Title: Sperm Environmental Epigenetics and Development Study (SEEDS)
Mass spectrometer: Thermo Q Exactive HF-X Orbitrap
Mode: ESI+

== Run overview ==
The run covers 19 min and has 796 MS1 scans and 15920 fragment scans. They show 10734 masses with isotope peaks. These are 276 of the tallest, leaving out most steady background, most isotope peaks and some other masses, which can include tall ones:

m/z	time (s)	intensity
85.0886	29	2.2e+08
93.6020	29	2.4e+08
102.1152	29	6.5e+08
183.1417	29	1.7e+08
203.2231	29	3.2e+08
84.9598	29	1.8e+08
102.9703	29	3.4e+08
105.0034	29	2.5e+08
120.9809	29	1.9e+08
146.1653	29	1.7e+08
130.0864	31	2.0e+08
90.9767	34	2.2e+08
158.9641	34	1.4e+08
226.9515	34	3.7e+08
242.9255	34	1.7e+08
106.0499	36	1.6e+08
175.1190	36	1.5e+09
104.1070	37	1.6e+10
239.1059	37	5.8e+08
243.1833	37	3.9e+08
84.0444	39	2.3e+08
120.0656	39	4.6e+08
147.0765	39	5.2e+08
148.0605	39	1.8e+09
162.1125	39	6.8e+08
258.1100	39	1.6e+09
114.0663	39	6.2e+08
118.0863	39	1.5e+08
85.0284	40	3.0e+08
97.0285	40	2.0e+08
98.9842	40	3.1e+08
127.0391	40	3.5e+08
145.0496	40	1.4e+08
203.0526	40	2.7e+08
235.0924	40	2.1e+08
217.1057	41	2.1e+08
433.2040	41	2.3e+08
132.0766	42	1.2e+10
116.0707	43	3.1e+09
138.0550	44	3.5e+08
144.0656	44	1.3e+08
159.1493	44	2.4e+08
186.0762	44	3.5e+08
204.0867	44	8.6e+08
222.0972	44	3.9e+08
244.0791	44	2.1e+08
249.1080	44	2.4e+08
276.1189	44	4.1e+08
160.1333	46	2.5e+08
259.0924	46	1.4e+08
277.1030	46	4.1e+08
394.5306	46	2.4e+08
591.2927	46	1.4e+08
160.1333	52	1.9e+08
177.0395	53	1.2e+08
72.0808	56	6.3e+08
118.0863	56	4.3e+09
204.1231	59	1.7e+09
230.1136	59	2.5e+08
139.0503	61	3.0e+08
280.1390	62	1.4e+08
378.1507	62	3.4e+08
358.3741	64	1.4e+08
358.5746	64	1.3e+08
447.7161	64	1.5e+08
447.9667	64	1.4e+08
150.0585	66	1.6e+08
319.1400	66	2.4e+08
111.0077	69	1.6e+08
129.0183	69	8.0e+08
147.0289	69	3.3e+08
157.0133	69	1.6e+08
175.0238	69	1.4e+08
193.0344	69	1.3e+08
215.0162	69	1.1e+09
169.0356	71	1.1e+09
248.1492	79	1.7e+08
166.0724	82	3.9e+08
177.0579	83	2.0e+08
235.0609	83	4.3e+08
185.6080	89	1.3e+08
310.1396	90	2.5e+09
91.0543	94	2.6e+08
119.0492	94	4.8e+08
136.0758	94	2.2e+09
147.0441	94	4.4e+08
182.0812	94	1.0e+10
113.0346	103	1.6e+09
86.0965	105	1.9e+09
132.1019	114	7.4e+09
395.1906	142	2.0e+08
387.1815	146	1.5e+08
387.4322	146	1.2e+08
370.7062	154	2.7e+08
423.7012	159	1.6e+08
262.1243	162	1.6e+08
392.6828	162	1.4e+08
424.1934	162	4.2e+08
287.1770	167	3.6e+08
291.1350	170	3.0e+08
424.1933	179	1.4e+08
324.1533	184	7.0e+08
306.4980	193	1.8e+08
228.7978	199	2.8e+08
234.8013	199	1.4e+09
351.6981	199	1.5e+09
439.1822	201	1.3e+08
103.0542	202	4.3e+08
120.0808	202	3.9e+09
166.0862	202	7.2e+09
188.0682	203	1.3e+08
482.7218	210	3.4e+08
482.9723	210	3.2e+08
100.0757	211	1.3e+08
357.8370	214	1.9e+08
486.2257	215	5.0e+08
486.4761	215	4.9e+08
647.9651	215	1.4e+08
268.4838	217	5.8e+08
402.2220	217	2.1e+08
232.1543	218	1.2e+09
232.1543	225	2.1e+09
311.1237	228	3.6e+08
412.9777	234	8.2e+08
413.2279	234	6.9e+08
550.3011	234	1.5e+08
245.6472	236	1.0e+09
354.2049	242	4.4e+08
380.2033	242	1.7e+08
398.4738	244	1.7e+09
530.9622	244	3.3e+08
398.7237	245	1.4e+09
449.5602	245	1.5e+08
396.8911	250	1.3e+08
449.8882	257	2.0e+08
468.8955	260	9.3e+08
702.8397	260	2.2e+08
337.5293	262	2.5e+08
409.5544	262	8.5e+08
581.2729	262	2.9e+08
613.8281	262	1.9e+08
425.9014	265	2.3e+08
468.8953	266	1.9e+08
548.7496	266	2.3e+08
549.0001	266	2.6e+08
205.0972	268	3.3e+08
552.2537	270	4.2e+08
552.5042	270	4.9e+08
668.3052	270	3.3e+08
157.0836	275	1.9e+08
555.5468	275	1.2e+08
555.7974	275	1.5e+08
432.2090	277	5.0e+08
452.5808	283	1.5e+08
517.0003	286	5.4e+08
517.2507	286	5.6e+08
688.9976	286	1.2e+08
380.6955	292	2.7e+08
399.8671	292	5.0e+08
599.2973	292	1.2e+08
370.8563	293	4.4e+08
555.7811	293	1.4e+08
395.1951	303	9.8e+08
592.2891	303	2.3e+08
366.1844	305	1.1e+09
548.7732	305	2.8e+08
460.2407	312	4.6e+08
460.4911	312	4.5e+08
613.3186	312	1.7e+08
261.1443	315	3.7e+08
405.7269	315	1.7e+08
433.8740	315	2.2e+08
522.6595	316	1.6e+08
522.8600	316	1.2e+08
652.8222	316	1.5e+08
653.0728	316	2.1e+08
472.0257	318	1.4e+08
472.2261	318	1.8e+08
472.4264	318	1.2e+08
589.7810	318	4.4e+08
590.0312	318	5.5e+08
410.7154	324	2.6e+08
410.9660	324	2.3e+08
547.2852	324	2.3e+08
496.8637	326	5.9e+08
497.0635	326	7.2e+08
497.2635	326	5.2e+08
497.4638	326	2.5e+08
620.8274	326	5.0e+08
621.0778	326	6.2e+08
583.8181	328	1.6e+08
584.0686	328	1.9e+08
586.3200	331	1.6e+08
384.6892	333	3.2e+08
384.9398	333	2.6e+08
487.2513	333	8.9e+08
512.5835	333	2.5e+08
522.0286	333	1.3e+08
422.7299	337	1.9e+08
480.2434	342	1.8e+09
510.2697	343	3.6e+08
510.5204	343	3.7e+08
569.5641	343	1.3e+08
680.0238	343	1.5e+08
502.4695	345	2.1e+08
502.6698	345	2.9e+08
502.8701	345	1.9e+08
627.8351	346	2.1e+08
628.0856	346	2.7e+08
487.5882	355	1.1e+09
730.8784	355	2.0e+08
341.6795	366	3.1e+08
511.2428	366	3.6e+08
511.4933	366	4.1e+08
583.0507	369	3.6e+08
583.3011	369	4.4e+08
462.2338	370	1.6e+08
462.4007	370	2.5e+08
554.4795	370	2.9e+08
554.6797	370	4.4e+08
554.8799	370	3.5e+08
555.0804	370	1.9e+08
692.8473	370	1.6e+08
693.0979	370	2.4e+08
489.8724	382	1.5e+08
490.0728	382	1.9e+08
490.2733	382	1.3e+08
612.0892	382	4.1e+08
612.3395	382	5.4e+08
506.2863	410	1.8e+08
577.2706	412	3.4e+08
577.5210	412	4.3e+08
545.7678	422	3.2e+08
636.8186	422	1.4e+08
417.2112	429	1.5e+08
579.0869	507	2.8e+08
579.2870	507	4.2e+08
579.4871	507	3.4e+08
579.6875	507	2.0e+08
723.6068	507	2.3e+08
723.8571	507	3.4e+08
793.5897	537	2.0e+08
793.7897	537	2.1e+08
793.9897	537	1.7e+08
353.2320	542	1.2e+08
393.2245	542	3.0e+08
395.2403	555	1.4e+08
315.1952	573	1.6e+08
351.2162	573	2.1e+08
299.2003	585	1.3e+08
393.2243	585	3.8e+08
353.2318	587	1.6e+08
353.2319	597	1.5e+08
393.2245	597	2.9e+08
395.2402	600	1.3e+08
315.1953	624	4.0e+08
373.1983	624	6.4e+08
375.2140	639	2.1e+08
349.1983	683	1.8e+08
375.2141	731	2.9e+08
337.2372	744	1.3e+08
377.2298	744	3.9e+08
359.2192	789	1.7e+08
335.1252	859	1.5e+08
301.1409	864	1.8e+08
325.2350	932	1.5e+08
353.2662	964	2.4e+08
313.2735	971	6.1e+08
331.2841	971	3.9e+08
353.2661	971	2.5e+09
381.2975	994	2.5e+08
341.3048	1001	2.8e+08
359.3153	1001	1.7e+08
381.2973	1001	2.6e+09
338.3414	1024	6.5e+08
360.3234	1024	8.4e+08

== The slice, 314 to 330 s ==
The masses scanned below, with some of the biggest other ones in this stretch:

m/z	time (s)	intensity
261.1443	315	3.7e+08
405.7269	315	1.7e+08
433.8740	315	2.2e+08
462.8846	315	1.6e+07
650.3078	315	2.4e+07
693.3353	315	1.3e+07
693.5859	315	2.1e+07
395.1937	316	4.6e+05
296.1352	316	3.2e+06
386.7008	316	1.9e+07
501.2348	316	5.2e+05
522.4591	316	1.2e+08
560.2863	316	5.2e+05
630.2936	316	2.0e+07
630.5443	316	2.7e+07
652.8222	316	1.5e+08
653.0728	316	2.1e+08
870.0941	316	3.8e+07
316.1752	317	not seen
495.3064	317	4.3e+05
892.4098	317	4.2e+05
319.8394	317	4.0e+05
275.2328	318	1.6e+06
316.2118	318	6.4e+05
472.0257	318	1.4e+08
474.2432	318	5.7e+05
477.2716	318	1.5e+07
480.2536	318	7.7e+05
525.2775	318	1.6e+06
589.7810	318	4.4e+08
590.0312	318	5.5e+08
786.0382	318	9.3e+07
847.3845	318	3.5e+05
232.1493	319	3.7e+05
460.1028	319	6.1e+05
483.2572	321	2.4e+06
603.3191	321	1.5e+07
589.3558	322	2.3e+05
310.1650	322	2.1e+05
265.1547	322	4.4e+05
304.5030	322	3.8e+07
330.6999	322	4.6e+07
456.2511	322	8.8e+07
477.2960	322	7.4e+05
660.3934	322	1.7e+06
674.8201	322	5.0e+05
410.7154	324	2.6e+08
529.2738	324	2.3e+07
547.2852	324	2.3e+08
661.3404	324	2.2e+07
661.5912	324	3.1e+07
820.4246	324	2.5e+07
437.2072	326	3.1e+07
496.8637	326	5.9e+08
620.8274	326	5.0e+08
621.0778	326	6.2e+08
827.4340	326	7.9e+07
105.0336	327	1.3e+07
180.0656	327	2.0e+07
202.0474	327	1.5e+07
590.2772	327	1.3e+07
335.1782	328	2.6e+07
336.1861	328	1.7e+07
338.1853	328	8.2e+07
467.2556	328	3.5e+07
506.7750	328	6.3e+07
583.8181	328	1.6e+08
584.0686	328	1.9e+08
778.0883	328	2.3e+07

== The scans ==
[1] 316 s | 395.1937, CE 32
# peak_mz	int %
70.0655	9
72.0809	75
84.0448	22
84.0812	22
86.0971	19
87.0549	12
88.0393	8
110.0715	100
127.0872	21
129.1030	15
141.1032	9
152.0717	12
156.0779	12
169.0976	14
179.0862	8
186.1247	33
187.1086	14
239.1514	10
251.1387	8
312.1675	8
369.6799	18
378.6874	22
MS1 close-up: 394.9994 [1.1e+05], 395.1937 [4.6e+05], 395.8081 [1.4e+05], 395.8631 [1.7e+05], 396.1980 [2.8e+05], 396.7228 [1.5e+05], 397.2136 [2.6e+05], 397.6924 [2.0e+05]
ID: By mass alone: 169.0976 C8H13N2O2+, 127.0872 C6H11N2O+, 110.0715 C5H8N3+, 88.0393 C3H6NO2+, 87.0549 C3H7N2O+, 86.0971 C5H12N+, 84.0812 C5H10N+, 84.0448 C4H6NO+, 72.0809 C4H10N+, 70.0655 C4H8N+.

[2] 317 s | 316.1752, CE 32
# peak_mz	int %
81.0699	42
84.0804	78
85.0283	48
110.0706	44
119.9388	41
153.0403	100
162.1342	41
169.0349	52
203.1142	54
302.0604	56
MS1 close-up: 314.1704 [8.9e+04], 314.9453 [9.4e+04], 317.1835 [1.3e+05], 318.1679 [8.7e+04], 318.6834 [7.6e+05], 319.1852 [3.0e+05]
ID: Ion formula C15H26NO6+; adduct and structure open. This scan alone may not settle the call.

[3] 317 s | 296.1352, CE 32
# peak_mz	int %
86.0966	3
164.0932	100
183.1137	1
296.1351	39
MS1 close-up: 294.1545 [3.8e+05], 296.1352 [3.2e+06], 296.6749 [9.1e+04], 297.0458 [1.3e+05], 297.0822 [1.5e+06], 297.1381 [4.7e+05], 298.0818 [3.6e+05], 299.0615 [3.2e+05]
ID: [M+H]+ of C12H17N5O4; a weak lead is N6,N6-Dimethyladenosine, CN(C)c1ncnc2c1ncn2C1OC(CO)C(O)C1O or something close to it. Estimated probability 0.52. Likely class: Purine nucleosides.
Fragment ions:
m/z 164.0932 C7H10N5+ (loss of C5H8O4)
m/z 296.1351 C12H18N5O4+ (precursor)
Ranked candidates for C12H17N5O4 [M+H]+:
N6,N6-Dimethyladenosine, CN(C)c1ncnc2c1ncn2C1OC(CO)C(O)C1O 0.48
n6-ethyladenosine, CCNc1ncnc2c1ncn2C1OC(CO)C(O)C1O 0.04
none of these 0.48

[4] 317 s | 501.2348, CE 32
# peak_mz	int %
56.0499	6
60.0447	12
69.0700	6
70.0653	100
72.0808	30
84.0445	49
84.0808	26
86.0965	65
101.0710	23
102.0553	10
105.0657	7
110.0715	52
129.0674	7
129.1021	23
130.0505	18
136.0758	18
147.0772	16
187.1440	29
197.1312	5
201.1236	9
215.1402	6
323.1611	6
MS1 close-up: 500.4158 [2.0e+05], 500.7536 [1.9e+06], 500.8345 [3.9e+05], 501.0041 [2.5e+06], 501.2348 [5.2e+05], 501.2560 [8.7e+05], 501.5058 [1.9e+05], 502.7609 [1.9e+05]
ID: By mass alone: 136.0758 C8H10NO+, 130.0505 C5H8NO3+, 129.1021 C6H13N2O+, 110.0715 C5H8N3+, 105.0657 C3H9N2O2+, 102.0553 C4H8NO2+, 101.0710 C4H9N2O+, 86.0965 C5H12N+, 84.0808 C5H10N+, 84.0445 C4H6NO+, 72.0808 C4H10N+, 70.0653 C4H8N+, 69.0700 C5H9+, 60.0447 C2H6NO+, 56.0499 C3H6N+. Candidate ion formulas, none certain: C25H33N4O7+ 0.20. The spectrum may be mixed.

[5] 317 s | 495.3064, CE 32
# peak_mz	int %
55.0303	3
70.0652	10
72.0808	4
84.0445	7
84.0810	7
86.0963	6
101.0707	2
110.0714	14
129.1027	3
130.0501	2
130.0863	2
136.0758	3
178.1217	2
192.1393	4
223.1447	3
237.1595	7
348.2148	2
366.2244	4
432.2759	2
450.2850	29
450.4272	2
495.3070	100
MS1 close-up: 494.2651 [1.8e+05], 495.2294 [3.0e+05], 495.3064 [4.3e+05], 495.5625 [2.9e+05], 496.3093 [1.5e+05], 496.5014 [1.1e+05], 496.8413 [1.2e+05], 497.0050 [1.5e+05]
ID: Losses from the precursor: CH3NO to 450.2850. By mass alone: 136.0758 C8H10NO+, 130.0863 C6H12NO2+, 130.0501 C5H8NO3+, 129.1027 C6H13N2O+, 110.0714 C5H8N3+, 101.0707 C4H9N2O+, 86.0963 C5H12N+, 84.0810 C5H10N+, 84.0445 C4H6NO+, 72.0808 C4H10N+, 70.0652 C4H8N+. The spectrum may be mixed.

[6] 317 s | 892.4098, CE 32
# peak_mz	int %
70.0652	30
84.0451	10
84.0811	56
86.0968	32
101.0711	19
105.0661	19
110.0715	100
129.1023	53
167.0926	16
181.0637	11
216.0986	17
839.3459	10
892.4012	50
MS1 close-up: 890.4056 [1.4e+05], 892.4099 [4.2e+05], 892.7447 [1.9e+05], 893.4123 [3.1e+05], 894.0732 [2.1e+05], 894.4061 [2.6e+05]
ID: By mass alone: 167.0926 C7H11N4O+, 129.1023 C6H13N2O+, 110.0715 C5H8N3+, 105.0661 C3H9N2O2+, 101.0711 C4H9N2O+, 86.0968 C5H12N+, 84.0811 C5H10N+, 70.0652 C4H8N+.

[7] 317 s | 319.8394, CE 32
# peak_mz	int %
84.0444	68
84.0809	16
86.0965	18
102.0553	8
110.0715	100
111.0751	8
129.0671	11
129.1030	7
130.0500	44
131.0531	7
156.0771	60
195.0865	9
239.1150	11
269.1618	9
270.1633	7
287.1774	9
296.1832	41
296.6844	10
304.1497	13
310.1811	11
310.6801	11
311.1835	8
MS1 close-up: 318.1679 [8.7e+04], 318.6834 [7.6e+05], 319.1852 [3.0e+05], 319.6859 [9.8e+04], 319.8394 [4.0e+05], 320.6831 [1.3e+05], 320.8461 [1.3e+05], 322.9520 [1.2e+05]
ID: By mass alone: 110.0715 C5H8N3+, 102.0553 C4H8NO2+, 86.0965 C5H12N+, 84.0809 C5H10N+, 84.0444 C4H6NO+.

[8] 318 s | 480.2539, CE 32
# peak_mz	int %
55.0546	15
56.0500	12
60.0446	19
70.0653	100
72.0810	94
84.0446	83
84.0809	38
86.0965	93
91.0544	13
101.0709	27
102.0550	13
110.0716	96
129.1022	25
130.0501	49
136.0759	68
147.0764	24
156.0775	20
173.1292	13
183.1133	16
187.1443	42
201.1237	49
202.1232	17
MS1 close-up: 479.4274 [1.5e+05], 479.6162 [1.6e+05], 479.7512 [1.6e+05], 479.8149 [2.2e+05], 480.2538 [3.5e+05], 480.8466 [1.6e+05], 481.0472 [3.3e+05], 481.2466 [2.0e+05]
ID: By mass alone: 173.1292 C8H17N2O2+, 147.0764 C5H11N2O3+, 136.0759 C8H10NO+, 130.0501 C5H8NO3+, 129.1022 C6H13N2O+, 110.0716 C5H8N3+, 102.0550 C4H8NO2+, 101.0709 C4H9N2O+, 91.0544 C7H7+, 86.0965 C5H12N+, 84.0809 C5H10N+, 84.0446 C4H6NO+, 72.0810 C4H10N+, 70.0653 C4H8N+, 60.0446 C2H6NO+, 56.0500 C3H6N+, 55.0546 C4H7+. The spectrum may be mixed.

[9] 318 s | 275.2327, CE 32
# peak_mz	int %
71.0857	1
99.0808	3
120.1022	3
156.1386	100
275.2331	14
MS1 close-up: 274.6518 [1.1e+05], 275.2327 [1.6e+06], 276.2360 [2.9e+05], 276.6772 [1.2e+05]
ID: Likely formula C14H31N2O3 ([M]+, ion C14H31N2O3+). Estimated probability 0.77.
Fragment ions:
m/z 156.1386 C9H18NO+ (loss of C5H13NO2)
m/z 275.2331 C14H31N2O3+ (precursor)
Ranked candidates for C14H31N2O3 [M]+:
CCCCCC(=O)NCCC[N+](C)(C)CC(O)CO (in silico) 0.21
none of these 0.79

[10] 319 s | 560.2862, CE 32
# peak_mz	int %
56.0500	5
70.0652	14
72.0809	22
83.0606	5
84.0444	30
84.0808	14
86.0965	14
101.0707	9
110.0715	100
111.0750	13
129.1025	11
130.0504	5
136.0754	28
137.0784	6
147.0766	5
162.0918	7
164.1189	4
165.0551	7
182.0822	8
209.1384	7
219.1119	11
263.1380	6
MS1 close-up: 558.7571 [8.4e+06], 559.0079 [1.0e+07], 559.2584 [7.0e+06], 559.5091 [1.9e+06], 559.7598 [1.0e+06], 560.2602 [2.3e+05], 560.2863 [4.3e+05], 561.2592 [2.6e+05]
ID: By mass alone: 147.0766 C5H11N2O3+, 136.0754 C8H10NO+, 130.0504 C5H8NO3+, 129.1025 C6H13N2O+, 110.0715 C5H8N3+, 101.0707 C4H9N2O+, 86.0965 C5H12N+, 84.0808 C5H10N+, 84.0444 C4H6NO+, 83.0606 C4H7N2+, 72.0809 C4H10N+, 70.0652 C4H8N+. The spectrum may be mixed.

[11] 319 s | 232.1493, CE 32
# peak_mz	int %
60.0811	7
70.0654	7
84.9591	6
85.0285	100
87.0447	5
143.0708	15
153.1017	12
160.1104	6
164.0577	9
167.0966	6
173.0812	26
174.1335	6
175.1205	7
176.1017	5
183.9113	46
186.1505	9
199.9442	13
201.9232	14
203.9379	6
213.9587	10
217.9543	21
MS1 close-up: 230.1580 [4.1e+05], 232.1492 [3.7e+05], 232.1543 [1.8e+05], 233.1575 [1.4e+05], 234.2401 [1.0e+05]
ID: By mass alone: 70.0654 C4H8N+, 60.0811 C3H10N+.

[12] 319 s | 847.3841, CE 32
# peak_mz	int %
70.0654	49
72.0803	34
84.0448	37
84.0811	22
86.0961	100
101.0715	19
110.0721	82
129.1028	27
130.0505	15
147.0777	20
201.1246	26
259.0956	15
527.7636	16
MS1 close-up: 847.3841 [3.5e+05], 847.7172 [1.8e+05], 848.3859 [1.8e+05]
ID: By mass alone: 130.0505 C5H8NO3+, 129.1028 C6H13N2O+, 101.0715 C4H9N2O+, 86.0961 C5H12N+, 84.0811 C5H10N+, 84.0448 C4H6NO+, 72.0803 C4H10N+, 70.0654 C4H8N+.

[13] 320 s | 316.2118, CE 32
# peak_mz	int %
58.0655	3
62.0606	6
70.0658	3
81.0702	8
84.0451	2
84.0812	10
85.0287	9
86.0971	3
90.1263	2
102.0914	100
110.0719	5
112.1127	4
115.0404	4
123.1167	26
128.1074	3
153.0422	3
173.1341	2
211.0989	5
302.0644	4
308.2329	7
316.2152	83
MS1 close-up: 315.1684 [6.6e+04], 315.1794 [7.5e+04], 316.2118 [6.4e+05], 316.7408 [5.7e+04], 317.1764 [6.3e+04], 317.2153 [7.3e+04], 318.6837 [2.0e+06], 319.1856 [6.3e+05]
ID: Candidate ion formulas, none certain: C16H30NO5+ 0.80. The first would be C16H29NO5 as [M+H]+. Under C16H30NO5+: fragment formulas: 123.1167 C9H15+, 112.1127 C7H14N+, 102.0914 C5H12NO+, 85.0287 C4H5O2+, 84.0812 C5H10N+, 81.0702 C6H9+, 62.0606 C2H8NO+.

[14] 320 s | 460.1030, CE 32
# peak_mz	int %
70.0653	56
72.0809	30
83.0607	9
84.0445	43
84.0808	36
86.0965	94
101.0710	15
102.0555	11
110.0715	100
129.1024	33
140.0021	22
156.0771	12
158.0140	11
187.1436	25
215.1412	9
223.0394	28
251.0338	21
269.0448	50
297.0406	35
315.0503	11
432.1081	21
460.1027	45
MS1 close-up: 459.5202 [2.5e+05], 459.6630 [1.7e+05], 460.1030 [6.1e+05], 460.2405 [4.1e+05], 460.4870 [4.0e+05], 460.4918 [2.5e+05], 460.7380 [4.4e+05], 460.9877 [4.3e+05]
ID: By mass alone: 156.0771 C6H10N3O2+, 129.1024 C6H13N2O+, 110.0715 C5H8N3+, 102.0555 C4H8NO2+, 101.0710 C4H9N2O+, 86.0965 C5H12N+, 84.0808 C5H10N+, 84.0445 C4H6NO+, 83.0607 C4H7N2+, 72.0809 C4H10N+, 70.0653 C4H8N+. Candidate ion formulas, none certain: C17H22N3O10S+ 0.40. The spectrum may be mixed.

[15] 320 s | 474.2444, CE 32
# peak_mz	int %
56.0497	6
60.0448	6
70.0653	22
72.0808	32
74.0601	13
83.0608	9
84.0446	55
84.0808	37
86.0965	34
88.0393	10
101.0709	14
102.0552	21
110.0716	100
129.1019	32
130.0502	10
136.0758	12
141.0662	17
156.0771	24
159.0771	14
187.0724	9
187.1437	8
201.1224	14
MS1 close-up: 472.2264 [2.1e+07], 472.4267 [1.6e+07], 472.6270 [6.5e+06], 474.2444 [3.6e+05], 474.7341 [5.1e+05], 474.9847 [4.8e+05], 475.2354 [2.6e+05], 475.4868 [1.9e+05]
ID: By mass alone: 159.0771 C6H11N2O3+, 156.0771 C6H10N3O2+, 141.0662 C6H9N2O2+, 136.0758 C8H10NO+, 130.0502 C5H8NO3+, 110.0716 C5H8N3+, 102.0552 C4H8NO2+, 101.0709 C4H9N2O+, 88.0393 C3H6NO2+, 86.0965 C5H12N+, 84.0808 C5H10N+, 84.0446 C4H6NO+, 83.0608 C4H7N2+, 74.0601 C3H8NO+, 72.0808 C4H10N+, 70.0653 C4H8N+, 60.0448 C2H6NO+, 56.0497 C3H6N+. Candidate ion formulas, none certain: C21H36N3O9+ 0.40. The spectrum may be mixed.

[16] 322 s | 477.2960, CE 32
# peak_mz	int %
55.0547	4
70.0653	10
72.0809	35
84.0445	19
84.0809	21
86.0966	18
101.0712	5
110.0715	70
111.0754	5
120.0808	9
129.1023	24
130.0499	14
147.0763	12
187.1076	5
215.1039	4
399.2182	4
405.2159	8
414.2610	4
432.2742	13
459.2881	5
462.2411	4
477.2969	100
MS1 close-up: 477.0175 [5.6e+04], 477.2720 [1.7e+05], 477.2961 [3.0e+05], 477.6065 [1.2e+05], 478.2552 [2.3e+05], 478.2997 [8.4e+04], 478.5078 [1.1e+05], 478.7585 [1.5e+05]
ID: By mass alone: 147.0763 C5H11N2O3+, 130.0499 C5H8NO3+, 129.1023 C6H13N2O+, 120.0808 C8H10N+, 110.0715 C5H8N3+, 101.0712 C4H9N2O+, 86.0966 C5H12N+, 84.0809 C5H10N+, 84.0445 C4H6NO+, 72.0809 C4H10N+, 70.0653 C4H8N+, 55.0547 C4H7+. The spectrum may be mixed.

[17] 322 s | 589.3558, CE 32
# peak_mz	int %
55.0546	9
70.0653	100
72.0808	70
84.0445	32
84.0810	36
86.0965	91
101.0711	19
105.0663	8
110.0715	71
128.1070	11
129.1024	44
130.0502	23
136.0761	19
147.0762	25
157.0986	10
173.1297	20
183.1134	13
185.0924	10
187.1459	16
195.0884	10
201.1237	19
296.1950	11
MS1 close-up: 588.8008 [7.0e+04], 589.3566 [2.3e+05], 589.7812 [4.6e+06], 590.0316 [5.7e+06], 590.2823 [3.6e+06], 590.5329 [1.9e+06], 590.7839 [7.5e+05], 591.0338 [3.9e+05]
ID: By mass alone: 147.0762 C5H11N2O3+, 136.0761 C8H10NO+, 130.0502 C5H8NO3+, 129.1024 C6H13N2O+, 128.1070 C7H14NO+, 110.0715 C5H8N3+, 105.0663 C3H9N2O2+, 101.0711 C4H9N2O+, 86.0965 C5H12N+, 84.0810 C5H10N+, 84.0445 C4H6NO+, 72.0808 C4H10N+, 70.0653 C4H8N+, 55.0546 C4H7+. The spectrum may be mixed.

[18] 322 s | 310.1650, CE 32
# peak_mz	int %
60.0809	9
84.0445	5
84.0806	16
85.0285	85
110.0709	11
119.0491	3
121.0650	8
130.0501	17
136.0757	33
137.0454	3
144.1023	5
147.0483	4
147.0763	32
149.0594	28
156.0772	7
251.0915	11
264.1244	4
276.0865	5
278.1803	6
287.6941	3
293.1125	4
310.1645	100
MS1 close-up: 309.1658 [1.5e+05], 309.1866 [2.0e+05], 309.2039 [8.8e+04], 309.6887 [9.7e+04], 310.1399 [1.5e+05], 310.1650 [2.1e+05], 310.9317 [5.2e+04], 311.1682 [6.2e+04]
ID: By mass alone: 147.0763 C5H11N2O3+, 144.1023 C7H14NO2+, 136.0757 C8H10NO+, 130.0501 C5H8NO3+, 121.0650 C8H9O+, 110.0709 C5H8N3+, 85.0285 C4H5O2+, 84.0806 C5H10N+, 84.0445 C4H6NO+, 60.0809 C3H10N+. The spectrum may be mixed.

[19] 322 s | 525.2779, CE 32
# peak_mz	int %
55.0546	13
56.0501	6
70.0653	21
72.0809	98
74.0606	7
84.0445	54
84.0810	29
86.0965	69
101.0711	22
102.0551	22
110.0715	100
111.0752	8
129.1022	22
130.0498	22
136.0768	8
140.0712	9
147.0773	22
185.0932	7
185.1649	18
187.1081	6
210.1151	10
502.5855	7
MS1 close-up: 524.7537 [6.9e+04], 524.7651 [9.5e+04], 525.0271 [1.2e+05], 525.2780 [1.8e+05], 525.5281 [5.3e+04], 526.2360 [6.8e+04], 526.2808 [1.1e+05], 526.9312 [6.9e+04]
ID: By mass alone: 140.0712 C7H10NO2+, 130.0498 C5H8NO3+, 129.1022 C6H13N2O+, 110.0715 C5H8N3+, 102.0551 C4H8NO2+, 101.0711 C4H9N2O+, 86.0965 C5H12N+, 84.0810 C5H10N+, 84.0445 C4H6NO+, 74.0606 C3H8NO+, 72.0809 C4H10N+, 70.0653 C4H8N+, 56.0501 C3H6N+, 55.0546 C4H7+. The spectrum may be mixed.

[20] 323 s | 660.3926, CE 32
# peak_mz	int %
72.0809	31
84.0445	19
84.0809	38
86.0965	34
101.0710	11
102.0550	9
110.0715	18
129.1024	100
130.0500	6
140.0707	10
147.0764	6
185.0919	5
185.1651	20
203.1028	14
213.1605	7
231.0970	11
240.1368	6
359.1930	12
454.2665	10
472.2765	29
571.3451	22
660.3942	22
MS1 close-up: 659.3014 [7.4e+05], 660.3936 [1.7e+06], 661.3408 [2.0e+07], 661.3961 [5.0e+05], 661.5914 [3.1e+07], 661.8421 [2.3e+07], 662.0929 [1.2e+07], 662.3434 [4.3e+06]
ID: Likely formula C29H53N7O10 ([M+H]+, ion C29H54N7O10+). Estimated probability 1.00. Likely class: Carboxylic acids and derivatives.
Fragment ions:
m/z 72.0809 C4H10N+
m/z 84.0445 C4H6NO+
m/z 84.0809 C5H10N+
m/z 86.0965 C5H12N+
m/z 101.0710 C4H9N2O+
m/z 102.0550 C4H8NO2+
m/z 110.0715 C5H8N3+
m/z 129.1024 C6H13N2O+
m/z 130.0500 C5H8NO3+
m/z 140.0707 C7H10NO2+
m/z 147.0764 C5H11N2O3+
m/z 185.0919 C8H13N2O3+
m/z 185.1651 C10H21N2O+
m/z 203.1028 C8H15N2O4+
m/z 213.1605 C11H21N2O2+
m/z 231.0970 C9H15N2O5+
m/z 359.1930 C15H27N4O6+
m/z 472.2765 C21H38N5O7+ (loss of C8H16N2O3)
m/z 571.3451 C26H47N6O8+ (loss of C3H7NO2)
m/z 660.3942 C29H54N7O10+ (precursor)

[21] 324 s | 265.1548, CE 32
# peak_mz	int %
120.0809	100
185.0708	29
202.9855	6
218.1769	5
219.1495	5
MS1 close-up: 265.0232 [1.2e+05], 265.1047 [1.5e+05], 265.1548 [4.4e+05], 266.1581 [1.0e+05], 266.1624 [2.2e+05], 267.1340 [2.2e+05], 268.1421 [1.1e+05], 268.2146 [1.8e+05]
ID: Best ion formula, uncertain: C14H21N2O3+. Estimated probability 0.54.
Fragment ions:
m/z 120.0809 C8H10N+ (loss of C6H11NO3)
m/z 185.0708 C11H9N2O+
m/z 219.1495 C13H19N2O+ (loss of CH2O2)

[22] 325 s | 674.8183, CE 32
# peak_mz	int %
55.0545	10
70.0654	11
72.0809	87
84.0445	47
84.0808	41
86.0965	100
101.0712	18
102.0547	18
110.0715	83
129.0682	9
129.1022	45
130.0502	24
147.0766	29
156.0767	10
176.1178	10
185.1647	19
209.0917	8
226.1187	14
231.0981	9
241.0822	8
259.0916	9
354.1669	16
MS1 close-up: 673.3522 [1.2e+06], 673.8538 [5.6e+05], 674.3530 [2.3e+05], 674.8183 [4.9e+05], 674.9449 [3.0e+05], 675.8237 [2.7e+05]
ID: By mass alone: 156.0767 C6H10N3O2+, 147.0766 C5H11N2O3+, 130.0502 C5H8NO3+, 129.1022 C6H13N2O+, 110.0715 C5H8N3+, 102.0547 C4H8NO2+, 101.0712 C4H9N2O+, 86.0965 C5H12N+, 84.0808 C5H10N+, 84.0445 C4H6NO+, 72.0809 C4H10N+, 70.0654 C4H8N+, 55.0545 C4H7+. The spectrum may be mixed.

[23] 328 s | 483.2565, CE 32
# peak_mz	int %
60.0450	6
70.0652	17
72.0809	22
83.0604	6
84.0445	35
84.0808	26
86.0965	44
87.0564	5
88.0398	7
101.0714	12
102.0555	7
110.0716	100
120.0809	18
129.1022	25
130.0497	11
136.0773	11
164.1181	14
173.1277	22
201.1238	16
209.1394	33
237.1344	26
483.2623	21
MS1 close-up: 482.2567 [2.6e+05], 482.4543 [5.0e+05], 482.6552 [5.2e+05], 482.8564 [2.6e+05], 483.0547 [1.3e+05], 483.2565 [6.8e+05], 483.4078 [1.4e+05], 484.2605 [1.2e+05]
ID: Best ion formula, uncertain: C21H35N6O7+. This ion alone may not settle the call. Estimated probability 0.69. The spectrum may be mixed.
Fragment ions:
m/z 60.0450 C2H6NO+
m/z 70.0652 C4H8N+
m/z 72.0809 C4H10N+
m/z 83.0604 C4H7N2+
m/z 84.0445 C4H6NO+
m/z 84.0808 C5H10N+
m/z 86.0965 C5H12N+
m/z 88.0398 C3H6NO2+
m/z 101.0714 C4H9N2O+
m/z 102.0555 C4H8NO2+
m/z 110.0716 C5H8N3+
m/z 120.0809 C8H10N+
m/z 129.1022 C6H13N2O+
m/z 130.0497 C5H8NO3+
m/z 164.1181 C9H14N3+
m/z 201.1238 C9H17N2O3+
m/z 483.2623 C21H35N6O7+ (precursor)

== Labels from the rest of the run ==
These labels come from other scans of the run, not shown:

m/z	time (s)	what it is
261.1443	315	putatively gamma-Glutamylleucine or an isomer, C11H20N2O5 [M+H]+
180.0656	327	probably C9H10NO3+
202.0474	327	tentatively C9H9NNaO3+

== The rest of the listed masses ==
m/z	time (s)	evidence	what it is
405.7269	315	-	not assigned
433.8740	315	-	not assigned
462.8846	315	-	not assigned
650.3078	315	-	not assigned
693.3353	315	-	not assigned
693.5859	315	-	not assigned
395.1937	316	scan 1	not assigned
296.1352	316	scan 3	tentatively N6,N6-Dimethyladenosine or an isomer, C12H17N5O4 [M+H]+
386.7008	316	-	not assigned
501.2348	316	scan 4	not assigned
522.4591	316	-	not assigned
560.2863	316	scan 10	not assigned
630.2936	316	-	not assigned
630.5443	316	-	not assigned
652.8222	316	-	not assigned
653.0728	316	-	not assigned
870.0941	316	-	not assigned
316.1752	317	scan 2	probably C15H26NO6+ (not in the survey scan, so doubtful)
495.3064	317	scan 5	not assigned
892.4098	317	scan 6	not assigned
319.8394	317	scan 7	not assigned
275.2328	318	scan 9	probably C14H31N2O3 [M]+
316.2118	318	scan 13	not assigned
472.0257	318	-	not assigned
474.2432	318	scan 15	not assigned
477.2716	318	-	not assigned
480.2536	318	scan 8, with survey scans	probably an isotope peak of 478.2549
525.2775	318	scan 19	not assigned
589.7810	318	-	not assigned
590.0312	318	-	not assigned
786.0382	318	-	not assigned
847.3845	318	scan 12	not assigned
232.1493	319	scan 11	not assigned
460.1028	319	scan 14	not assigned
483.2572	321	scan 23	tentatively C21H35N6O7+ (the spectrum may be mixed)
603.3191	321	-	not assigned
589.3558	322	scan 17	not assigned
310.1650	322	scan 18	not assigned
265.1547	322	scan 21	tentatively C14H21N2O3+
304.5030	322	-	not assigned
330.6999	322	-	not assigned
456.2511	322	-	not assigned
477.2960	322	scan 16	not assigned
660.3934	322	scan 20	probably C29H53N7O10 [M+H]+
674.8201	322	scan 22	not assigned
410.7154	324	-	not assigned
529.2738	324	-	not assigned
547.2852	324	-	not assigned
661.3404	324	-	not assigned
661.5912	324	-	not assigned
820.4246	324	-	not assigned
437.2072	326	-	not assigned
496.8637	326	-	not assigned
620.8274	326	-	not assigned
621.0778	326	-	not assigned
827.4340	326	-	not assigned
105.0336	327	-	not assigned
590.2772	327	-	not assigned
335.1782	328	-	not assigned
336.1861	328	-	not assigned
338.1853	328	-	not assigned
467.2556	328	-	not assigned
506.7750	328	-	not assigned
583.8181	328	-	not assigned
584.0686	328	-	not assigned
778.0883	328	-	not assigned